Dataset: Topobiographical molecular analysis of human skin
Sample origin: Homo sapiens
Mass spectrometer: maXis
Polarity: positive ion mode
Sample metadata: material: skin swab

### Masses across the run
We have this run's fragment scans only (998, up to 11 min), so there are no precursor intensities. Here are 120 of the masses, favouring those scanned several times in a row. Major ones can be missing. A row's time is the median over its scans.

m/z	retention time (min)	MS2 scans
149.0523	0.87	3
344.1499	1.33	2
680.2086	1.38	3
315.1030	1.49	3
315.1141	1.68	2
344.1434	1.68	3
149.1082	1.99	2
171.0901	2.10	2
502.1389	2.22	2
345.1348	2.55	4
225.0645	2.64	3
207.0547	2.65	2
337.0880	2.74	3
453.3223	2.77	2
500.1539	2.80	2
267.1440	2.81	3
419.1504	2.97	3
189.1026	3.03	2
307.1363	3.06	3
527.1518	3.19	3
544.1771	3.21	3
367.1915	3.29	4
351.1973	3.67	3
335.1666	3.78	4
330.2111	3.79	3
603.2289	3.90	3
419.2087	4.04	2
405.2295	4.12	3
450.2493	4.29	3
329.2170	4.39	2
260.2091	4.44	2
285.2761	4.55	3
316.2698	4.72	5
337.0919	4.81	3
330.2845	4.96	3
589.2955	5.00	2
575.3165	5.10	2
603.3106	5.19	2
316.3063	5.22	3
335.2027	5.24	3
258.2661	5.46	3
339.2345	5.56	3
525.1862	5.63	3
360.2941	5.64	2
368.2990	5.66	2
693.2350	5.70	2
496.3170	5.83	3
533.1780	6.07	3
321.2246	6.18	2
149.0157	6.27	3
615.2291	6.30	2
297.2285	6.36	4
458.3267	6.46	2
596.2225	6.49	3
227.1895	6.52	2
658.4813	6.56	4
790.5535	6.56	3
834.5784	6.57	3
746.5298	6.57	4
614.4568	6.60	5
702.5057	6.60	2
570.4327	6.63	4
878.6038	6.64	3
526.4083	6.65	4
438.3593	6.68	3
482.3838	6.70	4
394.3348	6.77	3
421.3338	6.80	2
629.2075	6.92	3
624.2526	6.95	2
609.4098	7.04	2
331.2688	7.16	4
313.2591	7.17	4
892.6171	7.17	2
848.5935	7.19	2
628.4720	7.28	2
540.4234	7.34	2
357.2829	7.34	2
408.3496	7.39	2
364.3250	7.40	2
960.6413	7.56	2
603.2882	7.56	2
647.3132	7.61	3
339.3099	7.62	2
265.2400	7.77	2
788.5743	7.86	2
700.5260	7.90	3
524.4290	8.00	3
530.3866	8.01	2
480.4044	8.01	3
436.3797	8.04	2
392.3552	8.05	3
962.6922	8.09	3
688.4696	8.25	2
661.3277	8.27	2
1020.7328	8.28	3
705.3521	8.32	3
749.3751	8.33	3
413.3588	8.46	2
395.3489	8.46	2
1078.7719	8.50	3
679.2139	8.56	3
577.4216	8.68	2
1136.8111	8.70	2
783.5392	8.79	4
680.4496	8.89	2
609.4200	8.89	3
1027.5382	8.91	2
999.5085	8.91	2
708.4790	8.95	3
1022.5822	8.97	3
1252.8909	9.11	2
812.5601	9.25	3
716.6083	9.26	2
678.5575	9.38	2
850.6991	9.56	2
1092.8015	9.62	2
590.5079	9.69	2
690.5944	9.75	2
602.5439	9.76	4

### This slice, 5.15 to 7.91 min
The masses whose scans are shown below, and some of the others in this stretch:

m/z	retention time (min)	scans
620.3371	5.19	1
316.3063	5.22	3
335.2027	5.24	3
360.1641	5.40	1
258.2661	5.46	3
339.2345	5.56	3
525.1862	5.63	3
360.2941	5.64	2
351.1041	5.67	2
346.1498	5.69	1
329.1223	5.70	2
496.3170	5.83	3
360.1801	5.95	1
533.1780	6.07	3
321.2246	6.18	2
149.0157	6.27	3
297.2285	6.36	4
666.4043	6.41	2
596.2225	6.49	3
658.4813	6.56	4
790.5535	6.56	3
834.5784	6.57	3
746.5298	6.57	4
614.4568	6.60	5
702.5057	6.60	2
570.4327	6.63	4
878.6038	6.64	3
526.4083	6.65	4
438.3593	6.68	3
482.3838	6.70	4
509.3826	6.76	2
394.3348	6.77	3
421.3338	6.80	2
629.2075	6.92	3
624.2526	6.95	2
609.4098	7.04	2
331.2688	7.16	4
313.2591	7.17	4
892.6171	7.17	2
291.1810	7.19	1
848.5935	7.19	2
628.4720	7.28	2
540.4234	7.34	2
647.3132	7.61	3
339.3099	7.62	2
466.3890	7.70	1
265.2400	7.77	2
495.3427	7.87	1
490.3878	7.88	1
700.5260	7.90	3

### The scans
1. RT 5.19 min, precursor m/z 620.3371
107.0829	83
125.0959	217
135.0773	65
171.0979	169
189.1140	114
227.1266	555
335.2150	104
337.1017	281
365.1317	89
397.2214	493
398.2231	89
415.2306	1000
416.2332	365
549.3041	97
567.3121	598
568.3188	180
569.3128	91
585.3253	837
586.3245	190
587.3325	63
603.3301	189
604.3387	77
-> Tentative composition C30H51O13+. The selected precursor is its M+1 isotope peak.

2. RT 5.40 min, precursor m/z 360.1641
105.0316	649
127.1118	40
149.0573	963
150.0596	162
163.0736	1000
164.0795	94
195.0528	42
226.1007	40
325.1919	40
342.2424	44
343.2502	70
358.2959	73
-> Tentative composition C16H26NO8+. Estimated probability 0.61.
Assigned peaks: 105.0316 C7H5O+ | 127.1118 C8H15O+ | 149.0573 C9H9O2+ | 163.0736 C10H11O2+

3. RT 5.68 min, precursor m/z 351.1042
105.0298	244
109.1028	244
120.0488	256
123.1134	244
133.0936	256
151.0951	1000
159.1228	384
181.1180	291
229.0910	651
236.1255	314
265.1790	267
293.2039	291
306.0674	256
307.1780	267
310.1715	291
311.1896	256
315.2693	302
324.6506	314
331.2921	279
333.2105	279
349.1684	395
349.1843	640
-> Tentative composition C16H16N4NaO4+. This ion alone may not settle the call.

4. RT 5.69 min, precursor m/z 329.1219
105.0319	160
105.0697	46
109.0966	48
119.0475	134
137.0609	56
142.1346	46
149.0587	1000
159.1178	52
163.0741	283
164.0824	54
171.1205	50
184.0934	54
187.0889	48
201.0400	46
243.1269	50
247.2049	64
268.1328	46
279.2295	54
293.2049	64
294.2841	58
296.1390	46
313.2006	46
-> Tentative composition C16H17N4O4+. This scan alone may not settle the call. Estimated probability 0.69.
Assigned peaks: 105.0319 C7H5O+ | 105.0697 C8H9+ | 119.0475 C8H7O+ | 149.0587 C9H9O2+ | 159.1178 C12H15+ | 163.0741 C10H11O2+ | 201.0400 C9H5N4O2+

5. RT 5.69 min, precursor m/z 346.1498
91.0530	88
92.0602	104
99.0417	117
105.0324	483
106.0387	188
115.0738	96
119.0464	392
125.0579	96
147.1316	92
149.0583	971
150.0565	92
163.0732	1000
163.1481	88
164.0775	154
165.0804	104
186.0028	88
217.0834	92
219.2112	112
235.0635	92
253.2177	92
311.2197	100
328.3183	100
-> Tentative composition C16H20N5O4+. This ion alone may not settle the call. Estimated probability 0.53.
Assigned peaks: 91.0530 C7H7+ | 105.0324 C7H5O+ | 115.0738 C6H11O2+ | 125.0579 C7H9O2+ | 149.0583 C9H9O2+

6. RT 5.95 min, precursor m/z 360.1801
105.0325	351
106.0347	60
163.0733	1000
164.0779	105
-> Tentative composition C20H26NO5+. This ion alone may not settle the call. Estimated probability 0.58.
Assigned peaks: 105.0325 C7H5O+ | 163.0733 C10H11O2+

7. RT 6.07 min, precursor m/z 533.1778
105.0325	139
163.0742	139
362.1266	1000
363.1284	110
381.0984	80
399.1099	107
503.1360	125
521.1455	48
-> Tentative composition C30H29O9+. This ion alone may not settle the call. Estimated probability 0.67.
Assigned peaks: 105.0325 C7H5O+ | 163.0742 C10H11O2+ | 381.0984 C21H17O7+ | 399.1099 C21H19O8+ | 503.1360 C28H23O9+ (C2H6 lost)

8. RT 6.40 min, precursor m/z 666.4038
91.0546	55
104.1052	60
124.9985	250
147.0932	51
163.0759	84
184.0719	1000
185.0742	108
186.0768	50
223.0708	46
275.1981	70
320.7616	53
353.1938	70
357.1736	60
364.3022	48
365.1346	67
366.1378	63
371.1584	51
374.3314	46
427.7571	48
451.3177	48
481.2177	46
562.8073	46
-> Probably PC 24:2;O3, C32H60NO11P, as [M+H]+. This scan alone may not settle the call. Estimated probability 0.72.
Assigned peaks: 91.0546 C7H7+ | 104.1052 C5H14NO+ | 124.9985 C2H6O4P+ | 163.0759 C10H11O2+ | 184.0719 C5H15NO4P+ | 223.0708 C8H16O5P+ | 275.1981 C18H27O2+ | 353.1938 C19H29O6+ | 364.3022 C19H42NO5+ | 481.2177 C21H38O10P+

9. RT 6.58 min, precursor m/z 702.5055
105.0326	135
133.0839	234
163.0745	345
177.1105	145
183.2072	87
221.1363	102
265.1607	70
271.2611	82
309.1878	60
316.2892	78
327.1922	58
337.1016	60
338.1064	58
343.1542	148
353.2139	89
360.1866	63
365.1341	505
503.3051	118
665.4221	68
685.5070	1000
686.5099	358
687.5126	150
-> Tentative composition C38H73NO8P+. The call may need more than this one scan. Estimated probability 0.66.
Assigned peaks: 105.0326 C7H5O+ | 163.0745 C10H11O2+ | 271.2611 C17H35O2+ | 343.1542 C20H23O5+ | 503.3051 C26H48O7P+

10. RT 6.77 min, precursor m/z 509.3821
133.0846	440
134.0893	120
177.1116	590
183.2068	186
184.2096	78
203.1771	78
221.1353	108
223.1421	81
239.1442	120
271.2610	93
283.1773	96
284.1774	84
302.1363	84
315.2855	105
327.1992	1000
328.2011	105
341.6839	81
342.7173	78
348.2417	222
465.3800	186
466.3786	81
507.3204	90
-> Tentative composition C30H53O6+. This scan alone may not settle the call.

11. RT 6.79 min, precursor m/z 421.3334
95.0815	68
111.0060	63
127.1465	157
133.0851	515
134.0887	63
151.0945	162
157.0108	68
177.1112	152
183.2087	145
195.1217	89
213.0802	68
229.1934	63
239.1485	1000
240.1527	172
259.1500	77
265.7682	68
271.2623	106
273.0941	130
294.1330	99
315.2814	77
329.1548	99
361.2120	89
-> Tentative composition C26H45O4+. This scan alone may not settle the call.

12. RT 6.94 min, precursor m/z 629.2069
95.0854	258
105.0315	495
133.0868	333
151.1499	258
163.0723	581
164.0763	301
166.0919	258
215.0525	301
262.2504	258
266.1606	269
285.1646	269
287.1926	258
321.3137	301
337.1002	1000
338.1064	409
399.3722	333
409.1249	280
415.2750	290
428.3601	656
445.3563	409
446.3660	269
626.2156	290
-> Tentative composition C26H38NaO16+. This ion alone may not settle the call. Estimated probability 0.76.
Assigned peaks: 95.0854 C7H11+ | 133.0868 C6H13O3+ | 163.0723 C8H12NaO2+

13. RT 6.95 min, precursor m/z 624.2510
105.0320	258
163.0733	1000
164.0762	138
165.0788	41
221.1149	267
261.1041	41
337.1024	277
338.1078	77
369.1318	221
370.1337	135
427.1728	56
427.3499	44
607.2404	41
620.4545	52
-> Tentative composition C26H42NO16+. This scan alone may not settle the call. Estimated probability 0.78.
Assigned peaks: 105.0320 C7H5O+ | 163.0733 C10H11O2+ | 221.1149 C13H17O3+ | 337.1024 C20H17O5+ | 370.1337 C13H24NO11+ | 427.1728 C24H27O7+

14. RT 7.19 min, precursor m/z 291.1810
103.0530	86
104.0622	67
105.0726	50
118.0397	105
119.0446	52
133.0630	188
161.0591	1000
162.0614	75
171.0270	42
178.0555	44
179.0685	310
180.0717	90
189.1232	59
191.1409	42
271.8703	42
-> Tentative composition C15H23N4O2+. Estimated probability 0.55.
Possible structures for C15H22N4O2 [M+H]+ (probability): COc1ccc(C=CC(=O)NCCCCNC(=N)N)cc1 (in silico) (0.16) | something else (0.84)
Assigned peaks: 103.0530 C8H7+ | 118.0397 C6H4N3+ | 133.0630 C9H9O+ | 161.0591 C10H9O2+ | 191.1409 C13H19O+

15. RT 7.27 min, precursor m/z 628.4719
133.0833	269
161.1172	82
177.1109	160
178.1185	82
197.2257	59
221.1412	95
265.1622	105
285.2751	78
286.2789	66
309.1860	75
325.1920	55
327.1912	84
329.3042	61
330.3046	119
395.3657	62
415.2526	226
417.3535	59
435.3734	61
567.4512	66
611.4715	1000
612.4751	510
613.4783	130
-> Tentative composition C34H66N3O5S+. Estimated probability 0.50.
Possible structures for C34H65N3O5S [M+H]+ (probability): Squalamine, CC(C)C(CCC(C)C1CCC2C3C(O)CC4CC(NCCCNCCCCN)CCC4(C)C3CCC12C)OS(=O)(=O)O (0.35) | something else (0.65)
Assigned peaks: 161.1172 C8H17O3+ | 178.1185 C6H16N3O3+ | 197.2257 C14H29+ | 265.1622 C16H25OS+ | 285.2751 C18H37O2+ | 329.3042 C20H41O3+ | 395.3657 C26H51S+ | 415.2526 C22H39O5S+ | 567.4512 C33H63N2O3S+ (CH3NO2 lost)

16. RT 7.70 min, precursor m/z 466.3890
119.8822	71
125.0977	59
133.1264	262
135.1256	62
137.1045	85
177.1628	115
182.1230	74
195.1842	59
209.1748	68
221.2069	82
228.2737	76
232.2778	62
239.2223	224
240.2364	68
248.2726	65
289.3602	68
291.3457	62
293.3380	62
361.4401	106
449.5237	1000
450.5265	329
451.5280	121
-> Tentative composition C28H52NO4+. This ion alone may not settle the call. Some main peaks are unassigned, so the spectrum may be mixed.

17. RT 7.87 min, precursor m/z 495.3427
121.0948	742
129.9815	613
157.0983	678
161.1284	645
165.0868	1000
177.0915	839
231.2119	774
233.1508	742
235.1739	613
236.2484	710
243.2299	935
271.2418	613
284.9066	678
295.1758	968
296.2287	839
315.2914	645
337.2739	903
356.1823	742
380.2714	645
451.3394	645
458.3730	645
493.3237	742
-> Tentative composition C30H48NaO4+. This ion alone may not settle the call. Estimated probability 0.81.
Assigned peaks: 165.0868 C8H14NaO2+ | 177.0915 C11H13O2+ | 231.2119 C17H27+ | 243.2299 C15H31O2+ | 271.2418 C20H31+ | 337.2739 C21H37O3+

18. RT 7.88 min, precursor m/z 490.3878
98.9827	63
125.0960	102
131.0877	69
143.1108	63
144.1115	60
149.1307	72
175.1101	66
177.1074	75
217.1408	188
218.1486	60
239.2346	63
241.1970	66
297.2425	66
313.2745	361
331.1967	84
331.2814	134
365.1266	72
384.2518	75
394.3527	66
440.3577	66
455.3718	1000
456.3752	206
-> Tentative composition C30H52NO4+. This ion alone may not settle the call. Estimated probability 0.78.
Assigned peaks: 125.0960 C8H13O+ | 149.1307 C11H17+ | 175.1101 C12H15O+ | 217.1408 C11H21O4+ | 239.2346 C16H31O+ | 297.2425 C18H33O3+ | 331.2814 C19H39O4+

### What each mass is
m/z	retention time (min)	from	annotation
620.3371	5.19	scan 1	perhaps an isotope peak of C30H51O13+
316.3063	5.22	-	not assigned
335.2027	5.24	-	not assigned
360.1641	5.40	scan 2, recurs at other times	tentatively C16H26NO8+ (perhaps background, or a peak's tail)
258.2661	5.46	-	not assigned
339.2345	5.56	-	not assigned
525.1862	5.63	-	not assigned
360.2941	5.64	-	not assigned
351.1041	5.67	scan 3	tentatively C16H16N4NaO4+
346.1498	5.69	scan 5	tentatively C16H20N5O4+
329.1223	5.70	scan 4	tentatively C16H17N4O4+
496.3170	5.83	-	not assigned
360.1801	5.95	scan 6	tentatively C20H26NO5+
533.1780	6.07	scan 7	tentatively C30H29O9+
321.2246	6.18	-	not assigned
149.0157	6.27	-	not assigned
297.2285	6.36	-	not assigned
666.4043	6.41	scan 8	likely PC 24:2;O3, C32H60NO11P [M+H]+
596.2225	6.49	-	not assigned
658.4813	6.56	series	likely a PEG-type polymer or detergent, in a series with steps of C2H4O
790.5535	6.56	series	likely a PEG-type polymer or detergent, in a series with steps of C2H4O
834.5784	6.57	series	likely a PEG-type polymer or detergent, in a series with steps of C2H4O
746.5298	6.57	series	likely a PEG-type polymer or detergent, in a series with steps of C2H4O
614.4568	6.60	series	likely a PEG-type polymer or detergent, in a series with steps of C2H4O
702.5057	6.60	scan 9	tentatively C38H73NO8P+, in a PEG-type series, so probably a contaminant
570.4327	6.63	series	likely a PEG-type polymer or detergent, in a series with steps of C2H4O
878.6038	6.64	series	likely a PEG-type polymer or detergent, in a series with steps of C2H4O
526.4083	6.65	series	likely a PEG-type polymer or detergent, in a series with steps of C2H4O
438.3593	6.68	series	likely a PEG-type polymer or detergent, in a series with steps of C2H4O
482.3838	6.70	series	likely a PEG-type polymer or detergent, in a series with steps of C2H4O
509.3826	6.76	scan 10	tentatively C30H53O6+, in a PEG-type series, so probably a contaminant
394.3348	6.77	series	likely a PEG-type polymer or detergent, in a series with steps of C2H4O
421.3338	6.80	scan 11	tentatively C26H45O4+, in a PEG-type series, so probably a contaminant
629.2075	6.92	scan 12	tentatively C26H38NaO16+
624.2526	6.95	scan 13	tentatively C26H42NO16+
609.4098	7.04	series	likely a PEG-type polymer or detergent, in a series with steps of C2H4O
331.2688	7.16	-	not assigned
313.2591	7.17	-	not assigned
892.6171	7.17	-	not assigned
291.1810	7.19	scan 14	tentatively C15H23N4O2+
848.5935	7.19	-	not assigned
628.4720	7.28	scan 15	tentatively C34H66N3O5S+
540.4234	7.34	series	likely a PEG-type polymer or detergent, in a series with steps of C2H4O
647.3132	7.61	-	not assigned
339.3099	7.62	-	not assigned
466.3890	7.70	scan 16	tentatively C28H52NO4+ (the spectrum may be mixed)
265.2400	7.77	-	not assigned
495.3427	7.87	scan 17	tentatively C30H48NaO4+
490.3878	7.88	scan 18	tentatively C30H52NO4+
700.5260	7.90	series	likely a PEG-type polymer or detergent, in a series with steps of C2H4O